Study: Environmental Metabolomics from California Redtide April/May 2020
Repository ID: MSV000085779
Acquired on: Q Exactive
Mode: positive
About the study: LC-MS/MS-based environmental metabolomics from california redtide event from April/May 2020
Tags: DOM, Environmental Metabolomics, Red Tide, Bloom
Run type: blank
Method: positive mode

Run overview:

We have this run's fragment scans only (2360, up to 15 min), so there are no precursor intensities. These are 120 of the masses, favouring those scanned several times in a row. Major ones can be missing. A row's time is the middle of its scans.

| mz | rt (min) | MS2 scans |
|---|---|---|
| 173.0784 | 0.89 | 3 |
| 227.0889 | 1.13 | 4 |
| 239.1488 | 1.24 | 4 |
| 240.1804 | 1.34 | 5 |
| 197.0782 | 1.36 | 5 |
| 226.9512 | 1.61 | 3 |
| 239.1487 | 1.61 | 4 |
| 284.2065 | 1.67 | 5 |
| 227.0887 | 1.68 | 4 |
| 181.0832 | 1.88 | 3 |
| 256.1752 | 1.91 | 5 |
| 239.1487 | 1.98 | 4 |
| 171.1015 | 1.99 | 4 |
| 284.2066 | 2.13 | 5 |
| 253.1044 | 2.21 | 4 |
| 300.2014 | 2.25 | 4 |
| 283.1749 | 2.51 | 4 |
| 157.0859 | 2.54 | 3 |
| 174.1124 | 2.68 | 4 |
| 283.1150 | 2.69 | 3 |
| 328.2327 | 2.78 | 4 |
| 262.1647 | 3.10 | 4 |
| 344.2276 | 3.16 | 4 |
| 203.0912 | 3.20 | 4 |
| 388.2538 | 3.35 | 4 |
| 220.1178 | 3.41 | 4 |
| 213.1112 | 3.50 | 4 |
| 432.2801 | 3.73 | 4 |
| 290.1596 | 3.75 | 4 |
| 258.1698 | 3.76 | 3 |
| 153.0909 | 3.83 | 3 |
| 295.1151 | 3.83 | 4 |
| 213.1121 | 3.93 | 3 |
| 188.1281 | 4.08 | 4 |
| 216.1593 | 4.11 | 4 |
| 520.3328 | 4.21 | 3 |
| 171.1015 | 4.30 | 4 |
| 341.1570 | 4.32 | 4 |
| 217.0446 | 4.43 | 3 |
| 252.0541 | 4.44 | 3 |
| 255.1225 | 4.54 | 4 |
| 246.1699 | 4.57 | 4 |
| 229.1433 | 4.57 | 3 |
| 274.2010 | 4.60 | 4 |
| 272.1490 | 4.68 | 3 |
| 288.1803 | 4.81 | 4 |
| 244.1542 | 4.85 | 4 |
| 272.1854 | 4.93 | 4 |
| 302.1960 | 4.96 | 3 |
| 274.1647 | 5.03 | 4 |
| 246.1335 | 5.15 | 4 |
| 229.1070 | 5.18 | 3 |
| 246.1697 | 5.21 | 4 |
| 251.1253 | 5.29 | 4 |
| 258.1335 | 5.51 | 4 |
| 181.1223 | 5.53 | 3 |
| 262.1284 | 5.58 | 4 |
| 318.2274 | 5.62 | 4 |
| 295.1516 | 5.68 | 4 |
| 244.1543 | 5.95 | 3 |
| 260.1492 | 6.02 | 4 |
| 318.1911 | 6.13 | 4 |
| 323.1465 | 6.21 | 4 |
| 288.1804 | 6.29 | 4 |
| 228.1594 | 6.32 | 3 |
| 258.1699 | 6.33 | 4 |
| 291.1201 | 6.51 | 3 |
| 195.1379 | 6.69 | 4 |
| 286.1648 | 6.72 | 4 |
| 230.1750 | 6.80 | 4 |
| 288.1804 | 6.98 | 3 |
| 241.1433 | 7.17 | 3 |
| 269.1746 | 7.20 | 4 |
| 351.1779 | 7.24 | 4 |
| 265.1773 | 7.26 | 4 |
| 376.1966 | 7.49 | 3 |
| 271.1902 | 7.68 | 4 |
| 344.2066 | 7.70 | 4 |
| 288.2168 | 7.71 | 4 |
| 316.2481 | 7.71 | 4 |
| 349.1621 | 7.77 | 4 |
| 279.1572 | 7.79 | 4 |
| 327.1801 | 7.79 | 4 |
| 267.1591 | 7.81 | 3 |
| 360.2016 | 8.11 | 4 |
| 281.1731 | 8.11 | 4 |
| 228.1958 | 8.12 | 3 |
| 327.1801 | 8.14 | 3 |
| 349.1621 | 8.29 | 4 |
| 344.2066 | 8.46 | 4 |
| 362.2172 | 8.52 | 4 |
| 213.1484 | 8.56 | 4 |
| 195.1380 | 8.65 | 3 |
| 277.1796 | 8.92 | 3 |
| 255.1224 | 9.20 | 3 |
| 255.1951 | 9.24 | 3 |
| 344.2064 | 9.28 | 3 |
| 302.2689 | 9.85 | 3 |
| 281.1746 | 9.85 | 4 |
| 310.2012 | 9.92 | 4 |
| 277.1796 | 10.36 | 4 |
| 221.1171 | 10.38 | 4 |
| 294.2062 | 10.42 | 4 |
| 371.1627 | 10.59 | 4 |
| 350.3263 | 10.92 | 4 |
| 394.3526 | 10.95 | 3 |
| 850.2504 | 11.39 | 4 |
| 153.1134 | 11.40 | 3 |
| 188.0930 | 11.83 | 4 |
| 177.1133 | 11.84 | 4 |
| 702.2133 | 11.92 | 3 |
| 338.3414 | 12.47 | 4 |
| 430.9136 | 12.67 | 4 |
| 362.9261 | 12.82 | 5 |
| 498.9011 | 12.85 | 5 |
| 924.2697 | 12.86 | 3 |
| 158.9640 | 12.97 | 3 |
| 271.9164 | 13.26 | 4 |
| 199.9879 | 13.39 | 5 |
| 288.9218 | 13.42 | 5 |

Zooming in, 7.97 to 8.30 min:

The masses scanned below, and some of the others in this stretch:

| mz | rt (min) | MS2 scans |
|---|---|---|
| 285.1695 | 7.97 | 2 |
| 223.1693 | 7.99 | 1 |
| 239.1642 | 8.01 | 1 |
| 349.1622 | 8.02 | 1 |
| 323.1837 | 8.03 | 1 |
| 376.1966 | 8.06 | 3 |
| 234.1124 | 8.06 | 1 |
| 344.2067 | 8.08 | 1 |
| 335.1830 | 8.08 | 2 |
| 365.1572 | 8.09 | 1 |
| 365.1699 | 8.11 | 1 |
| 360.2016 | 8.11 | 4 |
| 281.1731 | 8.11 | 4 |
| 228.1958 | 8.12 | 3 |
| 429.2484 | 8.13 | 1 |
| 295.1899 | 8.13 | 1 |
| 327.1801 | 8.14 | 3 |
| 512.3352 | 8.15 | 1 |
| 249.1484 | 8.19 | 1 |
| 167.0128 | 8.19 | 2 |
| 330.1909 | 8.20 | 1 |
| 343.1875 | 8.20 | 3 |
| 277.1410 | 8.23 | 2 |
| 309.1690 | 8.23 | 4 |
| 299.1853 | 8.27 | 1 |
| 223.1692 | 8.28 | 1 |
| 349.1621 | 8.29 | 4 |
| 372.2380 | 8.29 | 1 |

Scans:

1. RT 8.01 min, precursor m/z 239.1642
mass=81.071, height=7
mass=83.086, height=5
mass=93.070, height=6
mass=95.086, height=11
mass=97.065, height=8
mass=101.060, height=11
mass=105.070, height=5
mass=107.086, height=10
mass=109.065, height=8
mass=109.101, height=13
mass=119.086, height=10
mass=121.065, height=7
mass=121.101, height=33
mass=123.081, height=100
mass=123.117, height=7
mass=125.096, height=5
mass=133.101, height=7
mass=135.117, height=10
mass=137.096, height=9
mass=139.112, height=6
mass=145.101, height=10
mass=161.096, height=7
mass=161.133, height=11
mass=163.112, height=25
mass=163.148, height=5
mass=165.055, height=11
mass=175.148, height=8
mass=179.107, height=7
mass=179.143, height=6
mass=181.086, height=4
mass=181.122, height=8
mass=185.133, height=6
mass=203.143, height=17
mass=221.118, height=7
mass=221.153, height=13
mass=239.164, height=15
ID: Level 3: related to the [M+H]+ ion of 7-methylidene-10-oxo-4-propan-2-ylundec-5-enoic acid, C=C(C=CC(CCC(=O)O)C(C)C)CCC(C)=O, with -CH2 (-14.0157 Da). That gives C14H22O3 ([M+H]+). Treat the relationship as a lead only.
Assigned peaks: 81.071 C6H9+; 83.086 C6H11+; 93.070 C7H9+; 95.086 C7H11+; 97.065 C6H9O+; 101.060 C5H9O2+; 105.070 C8H9+; 107.086 C8H11+; 109.065 C7H9O+; 109.101 C8H13+; 119.086 C9H11+; 121.065 C8H9O+; 125.096 C8H13O+; 133.101 C10H13+; 135.117 C10H15+; 139.112 C9H15O+; 145.101 C11H13+; 161.096 C11H13O+; 161.133 C12H17+; 163.112 C11H15O+; 175.148 C13H19+; 179.107 C11H15O2+; 179.143 C12H19O+; 181.122 C11H17O2+; 185.133 C14H17+; 203.143 C14H19O+; 221.153 C14H21O2+; 239.164 C14H23O3+ precursor

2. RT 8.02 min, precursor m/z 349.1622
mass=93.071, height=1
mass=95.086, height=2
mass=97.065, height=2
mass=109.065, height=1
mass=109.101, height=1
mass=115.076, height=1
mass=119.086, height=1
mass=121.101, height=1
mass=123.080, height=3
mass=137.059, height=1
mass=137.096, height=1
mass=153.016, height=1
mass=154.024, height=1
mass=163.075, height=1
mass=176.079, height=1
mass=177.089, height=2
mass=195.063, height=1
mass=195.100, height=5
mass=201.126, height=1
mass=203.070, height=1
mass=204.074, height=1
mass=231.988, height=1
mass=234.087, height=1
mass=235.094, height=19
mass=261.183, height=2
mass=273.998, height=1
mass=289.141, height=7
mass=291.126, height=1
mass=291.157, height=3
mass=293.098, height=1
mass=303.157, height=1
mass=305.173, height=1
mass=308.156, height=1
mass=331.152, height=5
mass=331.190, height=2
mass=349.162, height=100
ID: Likely formula C17H26O6 ([M+Na]+, ion C17H26NaO6+). Estimated probability 0.93.
Assigned peaks: 93.071 C7H9+; 95.086 C7H11+; 97.065 C6H9O+; 109.065 C7H9O+; 109.101 C8H13+; 115.076 C6H11O2+; 119.086 C9H11+; 153.016 C5H6NaO4+; 177.089 C9H14NaO2+; 195.063 C8H12NaO4+; 195.100 C9H16NaO3+; 201.126 C12H18NaO+; 235.094 C11H16NaO4+; 261.183 C15H26NaO2+; 289.141 C15H22NaO4+; 291.157 C15H24NaO4+; 303.157 C16H24NaO4+; 305.173 C16H26NaO4+; 331.152 C17H24NaO5+; 349.162 C17H26NaO6+ precursor

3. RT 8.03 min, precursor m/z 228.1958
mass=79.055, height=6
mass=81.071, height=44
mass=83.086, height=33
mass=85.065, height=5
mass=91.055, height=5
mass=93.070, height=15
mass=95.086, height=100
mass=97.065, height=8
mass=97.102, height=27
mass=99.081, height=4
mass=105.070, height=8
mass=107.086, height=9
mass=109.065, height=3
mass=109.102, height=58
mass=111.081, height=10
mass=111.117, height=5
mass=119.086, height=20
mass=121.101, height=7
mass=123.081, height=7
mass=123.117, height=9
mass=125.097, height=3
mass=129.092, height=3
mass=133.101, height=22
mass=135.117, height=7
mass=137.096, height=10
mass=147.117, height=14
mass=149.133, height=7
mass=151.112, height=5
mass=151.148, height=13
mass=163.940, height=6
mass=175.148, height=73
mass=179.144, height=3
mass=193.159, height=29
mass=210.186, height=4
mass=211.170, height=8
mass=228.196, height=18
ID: Ion formula C13H26NO2+; adduct and structure open. Estimated probability 1.00.
Assigned peaks: 79.055 C6H7+; 81.071 C6H9+; 83.086 C6H11+; 85.065 C5H9O+; 91.055 C7H7+; 93.070 C7H9+; 95.086 C7H11+; 97.065 C6H9O+; 97.102 C7H13+; 105.070 C8H9+; 107.086 C8H11+; 109.102 C8H13+; 111.081 C7H11O+; 111.117 C8H15+; 119.086 C9H11+; 123.117 C9H15+; 133.101 C10H13+; 135.117 C10H15+; 147.117 C11H15+; 149.133 C11H17+; 151.112 C10H15O+; 151.148 C11H19+; 175.148 C13H19+; 193.159 C13H21O+; 211.170 C13H23O2+; 228.196 C13H26NO2+ precursor

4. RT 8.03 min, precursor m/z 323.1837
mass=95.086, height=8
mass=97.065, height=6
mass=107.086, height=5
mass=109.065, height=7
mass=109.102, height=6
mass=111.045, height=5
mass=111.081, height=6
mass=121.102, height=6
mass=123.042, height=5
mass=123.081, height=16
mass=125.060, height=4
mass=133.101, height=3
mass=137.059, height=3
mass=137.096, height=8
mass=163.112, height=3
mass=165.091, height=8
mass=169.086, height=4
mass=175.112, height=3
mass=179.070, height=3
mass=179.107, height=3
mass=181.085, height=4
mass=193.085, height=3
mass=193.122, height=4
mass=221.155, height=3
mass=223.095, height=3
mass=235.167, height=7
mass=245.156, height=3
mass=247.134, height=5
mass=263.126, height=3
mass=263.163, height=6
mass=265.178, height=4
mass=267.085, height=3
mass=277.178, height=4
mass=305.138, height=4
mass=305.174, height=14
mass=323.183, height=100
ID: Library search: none. Formula: undetermined. Precursor loses H2O to 305.174, CH2O2 to 277.178, C2H4O2 to 263.163. Small ions: 133.101 C10H13+, 125.060 C7H9O2+, 111.081 C7H11O+, 111.045 C6H7O2+, 109.102 C8H13+, 109.065 C7H9O+, 107.086 C8H11+, 97.065 C6H9O+, 95.086 C7H11+.

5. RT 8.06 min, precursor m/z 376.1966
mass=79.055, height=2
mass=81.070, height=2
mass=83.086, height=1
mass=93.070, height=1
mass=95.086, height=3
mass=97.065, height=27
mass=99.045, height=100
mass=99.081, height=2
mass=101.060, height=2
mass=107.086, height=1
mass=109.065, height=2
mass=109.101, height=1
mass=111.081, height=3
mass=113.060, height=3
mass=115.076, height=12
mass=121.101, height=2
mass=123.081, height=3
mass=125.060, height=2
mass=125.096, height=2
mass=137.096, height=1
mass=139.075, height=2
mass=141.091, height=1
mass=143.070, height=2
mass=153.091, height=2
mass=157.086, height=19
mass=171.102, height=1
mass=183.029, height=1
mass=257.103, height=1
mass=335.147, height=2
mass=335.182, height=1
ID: Ion formula C17H30NO8+; adduct and structure open. Estimated probability 0.94.
Assigned peaks: 97.065 C6H9O+; 99.045 C5H7O2+; 115.076 C6H11O2+; 157.086 C8H13O3+

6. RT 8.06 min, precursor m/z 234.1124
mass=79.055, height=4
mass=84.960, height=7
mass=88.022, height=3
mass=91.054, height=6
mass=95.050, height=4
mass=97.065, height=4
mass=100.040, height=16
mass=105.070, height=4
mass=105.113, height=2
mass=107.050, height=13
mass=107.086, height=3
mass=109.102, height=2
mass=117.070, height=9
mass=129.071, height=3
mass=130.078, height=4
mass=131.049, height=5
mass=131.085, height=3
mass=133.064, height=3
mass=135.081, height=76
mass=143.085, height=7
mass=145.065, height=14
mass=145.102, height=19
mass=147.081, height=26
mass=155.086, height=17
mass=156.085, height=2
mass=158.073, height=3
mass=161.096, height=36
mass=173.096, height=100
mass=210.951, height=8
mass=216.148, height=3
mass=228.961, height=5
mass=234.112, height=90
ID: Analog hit: Metaxalone | Cc1cc(C)cc(OCC2CNC(=O)O2)c1 | [M+H]+ | delta +12.0000 | +C. So [M+H]+ of C13H15NO3. Treat the relationship as a lead only.
Assigned peaks: 79.055 C6H7+; 91.054 C7H7+; 95.050 C6H7O+; 100.040 C4H6NO2+; 105.070 C8H9+; 107.050 C7H7O+; 107.086 C8H11+; 117.070 C9H9+; 129.071 C10H9+; 131.049 C9H7O+; 131.085 C10H11+; 135.081 C9H11O+; 143.085 C11H11+; 145.065 C10H9O+; 145.102 C11H13+; 147.081 C10H11O+; 155.086 C12H11+; 161.096 C11H13O+; 173.096 C12H13O+; 234.112 C13H16NO3+ precursor

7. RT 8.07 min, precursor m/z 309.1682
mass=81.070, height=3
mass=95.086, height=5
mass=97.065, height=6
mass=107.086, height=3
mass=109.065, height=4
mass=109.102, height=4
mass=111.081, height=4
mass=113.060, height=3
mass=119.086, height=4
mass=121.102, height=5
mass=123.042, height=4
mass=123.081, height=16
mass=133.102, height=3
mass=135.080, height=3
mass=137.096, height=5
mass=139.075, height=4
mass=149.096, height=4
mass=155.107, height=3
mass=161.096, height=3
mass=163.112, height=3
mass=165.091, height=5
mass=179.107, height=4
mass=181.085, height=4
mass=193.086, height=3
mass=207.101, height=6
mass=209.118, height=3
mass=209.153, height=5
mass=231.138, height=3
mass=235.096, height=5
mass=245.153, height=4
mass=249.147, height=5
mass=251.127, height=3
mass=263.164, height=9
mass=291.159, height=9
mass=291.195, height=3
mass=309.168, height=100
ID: Best ion formula, uncertain: C15H26NaO5+. Estimated probability 0.63.
Assigned peaks: 81.070 C6H9+; 95.086 C7H11+; 97.065 C6H9O+; 107.086 C8H11+; 109.065 C7H9O+; 109.102 C8H13+; 111.081 C7H11O+; 113.060 C6H9O2+; 119.086 C9H11+; 123.042 C5H8NaO2+; 133.102 C10H13+; 135.080 C9H11O+; 139.075 C8H11O2+; 149.096 C10H13O+; 155.107 C9H15O2+; 161.096 C11H13O+; 163.112 C11H15O+; 165.091 C10H13O2+; 179.107 C11H15O2+; 181.085 C8H14NaO3+; 207.101 C12H15O3+; 209.118 C12H17O3+; 209.153 C13H21O2+; 231.138 C15H19O2+; 249.147 C13H22NaO3+; 251.127 C12H20NaO4+; 309.168 C15H26NaO5+ precursor

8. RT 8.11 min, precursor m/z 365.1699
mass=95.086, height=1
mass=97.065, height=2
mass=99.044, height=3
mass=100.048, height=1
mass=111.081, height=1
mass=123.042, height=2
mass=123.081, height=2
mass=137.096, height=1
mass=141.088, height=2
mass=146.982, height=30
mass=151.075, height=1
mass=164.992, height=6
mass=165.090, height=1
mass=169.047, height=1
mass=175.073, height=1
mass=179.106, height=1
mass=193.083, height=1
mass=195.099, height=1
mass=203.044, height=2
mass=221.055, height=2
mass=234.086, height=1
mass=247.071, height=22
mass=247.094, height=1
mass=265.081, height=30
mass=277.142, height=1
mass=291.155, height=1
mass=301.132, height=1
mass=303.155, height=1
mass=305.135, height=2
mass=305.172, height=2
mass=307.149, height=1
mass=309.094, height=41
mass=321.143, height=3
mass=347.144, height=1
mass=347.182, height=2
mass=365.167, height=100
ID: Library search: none. Formula: undetermined. Small ions: 99.044 C5H7O2+.

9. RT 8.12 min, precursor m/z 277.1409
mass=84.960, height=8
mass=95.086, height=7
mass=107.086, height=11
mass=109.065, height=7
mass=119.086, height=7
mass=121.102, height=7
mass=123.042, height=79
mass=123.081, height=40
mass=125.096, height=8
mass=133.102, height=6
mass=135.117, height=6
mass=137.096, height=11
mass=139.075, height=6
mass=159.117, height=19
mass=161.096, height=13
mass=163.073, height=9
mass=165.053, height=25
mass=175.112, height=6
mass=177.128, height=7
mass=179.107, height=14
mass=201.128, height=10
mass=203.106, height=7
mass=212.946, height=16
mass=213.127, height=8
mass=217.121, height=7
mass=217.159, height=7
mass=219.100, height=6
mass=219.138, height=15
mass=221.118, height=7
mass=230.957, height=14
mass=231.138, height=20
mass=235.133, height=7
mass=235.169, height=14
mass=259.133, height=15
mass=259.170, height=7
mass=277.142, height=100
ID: Likely formula C14H22O4 ([M+Na]+, ion C14H22NaO4+). Estimated probability 0.90.
Assigned peaks: 95.086 C7H11+; 107.086 C8H11+; 109.065 C7H9O+; 119.086 C9H11+; 123.042 C5H8NaO2+; 125.096 C8H13O+; 133.102 C10H13+; 135.117 C10H15+; 139.075 C8H11O2+; 159.117 C12H15+; 161.096 C11H13O+; 163.073 C8H12NaO2+; 165.053 C7H10NaO3+; 175.112 C12H15O+; 177.128 C12H17O+; 179.107 C11H15O2+; 201.128 C14H17O+; 203.106 C11H16NaO2+; 217.121 C12H18NaO2+; 219.100 C11H16NaO3+; 219.138 C14H19O2+; 221.118 C13H17O3+; 235.133 C14H19O3+; 277.142 C14H22NaO4+ precursor

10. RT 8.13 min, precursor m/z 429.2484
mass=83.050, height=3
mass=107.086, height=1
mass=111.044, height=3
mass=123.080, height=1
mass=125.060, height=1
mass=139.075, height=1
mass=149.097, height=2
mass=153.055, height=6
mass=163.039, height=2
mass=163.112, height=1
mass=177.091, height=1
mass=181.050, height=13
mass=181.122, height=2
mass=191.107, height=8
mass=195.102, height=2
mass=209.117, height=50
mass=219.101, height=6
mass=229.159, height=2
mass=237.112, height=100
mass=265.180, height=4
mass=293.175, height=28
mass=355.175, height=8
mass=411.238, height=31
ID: Ion formula C22H37O8+; adduct and structure open. Estimated probability 0.98.
Assigned peaks: 153.055 C8H9O3+; 181.050 C9H9O4+; 191.107 C12H15O2+; 209.117 C12H17O3+; 219.101 C13H15O3+; 237.112 C13H17O4+; 293.175 C17H25O4+; 411.238 C22H35O7+

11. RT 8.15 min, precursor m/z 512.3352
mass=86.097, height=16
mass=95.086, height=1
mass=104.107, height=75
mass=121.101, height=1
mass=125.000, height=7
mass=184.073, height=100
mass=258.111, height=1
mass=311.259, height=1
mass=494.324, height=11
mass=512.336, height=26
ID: Tentatively the lipid LPC 16:0;O (C24H50NO8P, [M+H]+). Estimated probability 0.99.
Assigned peaks: 86.097 C5H12N+; 104.107 C5H14NO+; 125.000 C2H6O4P+; 184.073 C5H15NO4P+; 494.324 C24H49NO7P+; 512.336 C24H51NO8P+ precursor

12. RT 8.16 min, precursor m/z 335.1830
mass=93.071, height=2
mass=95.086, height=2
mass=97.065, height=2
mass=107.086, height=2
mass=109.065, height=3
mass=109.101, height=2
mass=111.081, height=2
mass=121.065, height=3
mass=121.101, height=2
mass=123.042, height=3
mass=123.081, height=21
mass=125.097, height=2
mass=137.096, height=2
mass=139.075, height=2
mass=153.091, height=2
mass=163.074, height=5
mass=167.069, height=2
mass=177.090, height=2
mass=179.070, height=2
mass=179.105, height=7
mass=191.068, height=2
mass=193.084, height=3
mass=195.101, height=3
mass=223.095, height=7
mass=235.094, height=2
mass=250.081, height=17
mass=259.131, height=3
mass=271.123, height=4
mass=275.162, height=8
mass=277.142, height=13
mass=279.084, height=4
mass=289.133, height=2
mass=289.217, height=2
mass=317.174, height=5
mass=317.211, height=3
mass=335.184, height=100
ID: Best ion formula, uncertain: C17H28NaO5+. Estimated probability 0.81.
Assigned peaks: 93.071 C7H9+; 95.086 C7H11+; 97.065 C6H9O+; 107.086 C8H11+; 109.065 C7H9O+; 109.101 C8H13+; 111.081 C7H11O+; 121.065 C8H9O+; 123.042 C5H8NaO2+; 125.097 C8H13O+; 139.075 C8H11O2+; 153.091 C9H13O2+; 163.074 C8H12NaO2+; 167.069 C7H12NaO3+; 179.070 C10H11O3+; 179.105 C9H16NaO2+; 191.068 C9H12NaO3+; 193.084 C9H14NaO3+; 195.101 C9H16NaO3+; 223.095 C10H16NaO4+; 235.094 C11H16NaO4+; 259.131 C14H20NaO3+; 275.162 C15H24NaO3+; 277.142 C14H22NaO4+; 317.174 C17H26NaO4+; 335.184 C17H28NaO5+ precursor

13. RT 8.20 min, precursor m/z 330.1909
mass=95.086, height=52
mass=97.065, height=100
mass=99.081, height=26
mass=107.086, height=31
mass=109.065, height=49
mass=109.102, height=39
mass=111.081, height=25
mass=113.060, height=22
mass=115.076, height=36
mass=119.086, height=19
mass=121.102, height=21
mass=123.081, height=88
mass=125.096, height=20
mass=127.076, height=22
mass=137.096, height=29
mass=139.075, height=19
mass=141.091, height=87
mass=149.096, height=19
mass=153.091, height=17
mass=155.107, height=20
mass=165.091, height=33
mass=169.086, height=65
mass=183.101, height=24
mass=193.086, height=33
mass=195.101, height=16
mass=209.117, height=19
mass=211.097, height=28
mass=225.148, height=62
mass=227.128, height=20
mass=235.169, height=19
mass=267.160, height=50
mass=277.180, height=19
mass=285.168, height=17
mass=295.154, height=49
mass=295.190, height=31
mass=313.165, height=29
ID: Likely formula C16H24O6 ([M+NH4]+, ion C16H28NO6+). Estimated probability 0.96.
Assigned peaks: 95.086 C7H11+; 97.065 C6H9O+; 99.081 C6H11O+; 107.086 C8H11+; 109.065 C7H9O+; 109.102 C8H13+; 111.081 C7H11O+; 113.060 C6H9O2+; 115.076 C6H11O2+; 119.086 C9H11+; 125.096 C8H13O+; 127.076 C7H11O2+; 139.075 C8H11O2+; 141.091 C8H13O2+; 149.096 C10H13O+; 153.091 C9H13O2+; 155.107 C9H15O2+; 165.091 C10H13O2+; 169.086 C9H13O3+; 183.101 C10H15O3+; 211.097 C11H15O4+; 225.148 C13H21O3+; 227.128 C12H19O4+; 235.169 C15H23O2+; 267.160 C15H23O4+; 295.154 C16H23O5+; 313.165 C16H25O6+

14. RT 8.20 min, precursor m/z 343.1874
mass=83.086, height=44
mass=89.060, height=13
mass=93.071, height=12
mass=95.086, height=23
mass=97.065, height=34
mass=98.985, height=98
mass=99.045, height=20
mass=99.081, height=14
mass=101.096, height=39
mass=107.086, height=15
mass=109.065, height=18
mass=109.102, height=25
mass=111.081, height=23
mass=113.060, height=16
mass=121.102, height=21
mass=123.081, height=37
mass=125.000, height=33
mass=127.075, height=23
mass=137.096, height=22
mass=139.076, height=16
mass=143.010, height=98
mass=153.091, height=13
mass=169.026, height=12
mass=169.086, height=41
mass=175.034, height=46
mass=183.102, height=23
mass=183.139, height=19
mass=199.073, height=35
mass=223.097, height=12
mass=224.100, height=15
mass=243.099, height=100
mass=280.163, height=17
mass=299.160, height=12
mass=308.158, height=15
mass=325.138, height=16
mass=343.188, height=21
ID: Tentatively bis(2-butoxyethyl) 2-hydroxyethyl phosphate, CCCCOCCOP(=O)(OCCO)OCCOCCCC or a related isomer (C14H31O7P, [M+H]+). Estimated probability 0.50.
Ranked candidates for C14H31O7P [M+H]+: bis(2-butoxyethyl) 2-hydroxyethyl phosphate, CCCCOCCOP(=O)(OCCO)OCCOCCCC: 0.10; none of these: 0.90
Assigned peaks: 83.086 C6H11+; 89.060 C4H9O2+; 93.071 C7H9+; 95.086 C7H11+; 97.065 C6H9O+; 98.985 H4O4P+; 99.045 C5H7O2+; 99.081 C6H11O+; 101.096 C6H13O+; 107.086 C8H11+; 109.065 C7H9O+; 109.102 C8H13+; 111.081 C7H11O+; 113.060 C6H9O2+; 125.000 C2H6O4P+; 127.075 C7H11O2+; 139.076 C8H11O2+; 143.010 C2H8O5P+; 153.091 C9H13O2+; 169.026 C4H10O5P+; 169.086 C9H13O3+; 183.102 C10H15O3+; 183.139 C11H19O2+; 199.073 C6H16O5P+; 243.099 C8H20O6P+; 343.188 C14H32O7P+ precursor

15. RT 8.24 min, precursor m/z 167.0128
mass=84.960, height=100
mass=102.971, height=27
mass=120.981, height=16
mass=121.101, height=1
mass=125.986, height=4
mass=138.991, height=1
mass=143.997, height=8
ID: Likely inorganic or metal-containing ion. Estimated probability 0.80.

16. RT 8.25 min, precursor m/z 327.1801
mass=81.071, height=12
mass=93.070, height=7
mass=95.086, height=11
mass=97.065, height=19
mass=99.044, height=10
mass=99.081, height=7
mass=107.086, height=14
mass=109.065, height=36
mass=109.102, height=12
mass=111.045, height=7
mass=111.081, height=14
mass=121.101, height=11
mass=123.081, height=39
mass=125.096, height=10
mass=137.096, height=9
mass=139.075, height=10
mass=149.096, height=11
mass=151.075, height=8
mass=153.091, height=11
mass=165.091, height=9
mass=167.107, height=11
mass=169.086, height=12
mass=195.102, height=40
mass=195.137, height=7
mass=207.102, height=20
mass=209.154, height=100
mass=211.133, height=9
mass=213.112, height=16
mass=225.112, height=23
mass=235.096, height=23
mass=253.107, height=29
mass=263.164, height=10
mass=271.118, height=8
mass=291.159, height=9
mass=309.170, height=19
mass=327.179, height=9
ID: Ion formula C17H27O6+; adduct and structure open. Estimated probability 0.99.
Assigned peaks: 81.071 C6H9+; 93.070 C7H9+; 95.086 C7H11+; 97.065 C6H9O+; 99.044 C5H7O2+; 99.081 C6H11O+; 107.086 C8H11+; 109.065 C7H9O+; 109.102 C8H13+; 111.045 C6H7O2+; 111.081 C7H11O+; 125.096 C8H13O+; 139.075 C8H11O2+; 149.096 C10H13O+; 151.075 C9H11O2+; 153.091 C9H13O2+; 165.091 C10H13O2+; 167.107 C10H15O2+; 169.086 C9H13O3+; 195.102 C11H15O3+; 207.102 C12H15O3+; 209.154 C13H21O2+; 225.112 C12H17O4+; 263.164 C16H23O3+; 271.118 C13H19O6+; 309.170 C17H25O5+; 327.179 C17H27O6+ precursor

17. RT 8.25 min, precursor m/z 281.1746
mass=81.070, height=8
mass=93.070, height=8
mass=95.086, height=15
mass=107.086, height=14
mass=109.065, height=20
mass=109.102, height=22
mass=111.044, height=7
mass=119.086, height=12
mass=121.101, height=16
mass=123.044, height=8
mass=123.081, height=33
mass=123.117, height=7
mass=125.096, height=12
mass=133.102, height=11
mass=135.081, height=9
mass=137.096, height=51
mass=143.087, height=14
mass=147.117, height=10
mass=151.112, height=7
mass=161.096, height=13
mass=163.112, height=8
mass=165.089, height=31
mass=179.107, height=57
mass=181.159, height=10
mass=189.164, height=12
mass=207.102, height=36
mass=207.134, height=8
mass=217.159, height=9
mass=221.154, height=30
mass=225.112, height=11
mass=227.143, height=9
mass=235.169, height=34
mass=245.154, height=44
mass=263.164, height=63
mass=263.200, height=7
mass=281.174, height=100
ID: Best ion formula, uncertain: C16H25O4+. Estimated probability 0.84.
Assigned peaks: 81.070 C6H9+; 93.070 C7H9+; 95.086 C7H11+; 107.086 C8H11+; 109.065 C7H9O+; 109.102 C8H13+; 111.044 C6H7O2+; 119.086 C9H11+; 123.044 C7H7O2+; 123.117 C9H15+; 125.096 C8H13O+; 133.102 C10H13+; 135.081 C9H11O+; 143.087 C11H11+; 147.117 C11H15+; 151.112 C10H15O+; 161.096 C11H13O+; 163.112 C11H15O+; 179.107 C11H15O2+; 181.159 C12H21O+; 189.164 C14H21+; 207.102 C12H15O3+; 217.159 C15H21O+; 221.154 C14H21O2+; 225.112 C12H17O4+; 227.143 C16H19O+; 235.169 C15H23O2+; 245.154 C16H21O2+; 263.164 C16H23O3+; 281.174 C16H25O4+ precursor

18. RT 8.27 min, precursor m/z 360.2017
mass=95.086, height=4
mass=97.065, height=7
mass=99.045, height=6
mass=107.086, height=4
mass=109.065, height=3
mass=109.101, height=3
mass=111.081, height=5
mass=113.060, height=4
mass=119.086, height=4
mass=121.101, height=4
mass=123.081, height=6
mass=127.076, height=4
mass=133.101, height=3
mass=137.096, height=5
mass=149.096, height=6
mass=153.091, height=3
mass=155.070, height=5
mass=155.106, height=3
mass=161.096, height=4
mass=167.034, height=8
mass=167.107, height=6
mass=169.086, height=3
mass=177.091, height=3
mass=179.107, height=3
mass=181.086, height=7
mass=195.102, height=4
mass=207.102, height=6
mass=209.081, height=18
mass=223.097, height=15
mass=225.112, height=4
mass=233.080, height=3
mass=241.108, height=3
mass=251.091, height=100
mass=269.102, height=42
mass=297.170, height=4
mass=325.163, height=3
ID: Best ion formula, uncertain: C17H30NO7+. Some main peaks are unassigned, so the spectrum may be mixed.

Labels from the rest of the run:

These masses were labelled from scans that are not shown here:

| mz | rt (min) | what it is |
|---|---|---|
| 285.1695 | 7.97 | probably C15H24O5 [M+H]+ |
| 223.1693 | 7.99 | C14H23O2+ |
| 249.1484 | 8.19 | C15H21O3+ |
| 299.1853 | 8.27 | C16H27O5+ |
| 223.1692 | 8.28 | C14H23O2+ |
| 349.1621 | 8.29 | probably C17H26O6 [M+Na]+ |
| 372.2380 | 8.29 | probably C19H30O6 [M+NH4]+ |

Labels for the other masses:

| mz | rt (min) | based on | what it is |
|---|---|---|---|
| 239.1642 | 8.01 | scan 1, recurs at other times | probably C14H22O3 [M+H]+ (perhaps background, or a peak's tail) |
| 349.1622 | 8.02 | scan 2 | probably C17H26O6 [M+Na]+ |
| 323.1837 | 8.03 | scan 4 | no label |
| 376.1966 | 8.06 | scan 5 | C17H30NO8+ |
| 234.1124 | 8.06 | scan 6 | probably C13H15NO3 [M+H]+ |
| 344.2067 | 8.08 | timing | probably [M+NH4]+ of the molecule that gives 349.1622 (C17H26O6) |
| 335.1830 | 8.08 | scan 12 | tentatively C17H28NaO5+ |
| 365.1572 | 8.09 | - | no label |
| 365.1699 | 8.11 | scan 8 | no label |
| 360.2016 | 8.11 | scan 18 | tentatively C17H30NO7+ (the spectrum may be mixed) |
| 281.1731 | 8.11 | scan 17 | tentatively C16H25O4+ |
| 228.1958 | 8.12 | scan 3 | C13H26NO2+ |
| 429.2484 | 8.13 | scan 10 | C22H37O8+ |
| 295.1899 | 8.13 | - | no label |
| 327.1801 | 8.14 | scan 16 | C17H27O6+ |
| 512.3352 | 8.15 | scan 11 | tentatively LPC 16:0;O, C24H50NO8P [M+H]+ |
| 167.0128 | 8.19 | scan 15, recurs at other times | probably an inorganic or metal-containing ion (perhaps background, or a peak's tail) |
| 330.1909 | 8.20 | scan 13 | probably C16H24O6 [M+NH4]+ |
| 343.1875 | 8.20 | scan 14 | tentatively bis(2-butoxyethyl) 2-hydroxyethyl phosphate or an isomer, C14H31O7P [M+H]+, usually a lab contaminant |
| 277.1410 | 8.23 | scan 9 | probably C14H22O4 [M+Na]+ |
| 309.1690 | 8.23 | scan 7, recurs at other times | tentatively C15H26NaO5+ (perhaps background, or a peak's tail) |

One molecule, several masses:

- At 8.02 min, 2 masses probably come from one molecule, C17H26O6: 349.1622 [M+Na]+ and 344.2067 [M+NH4]+.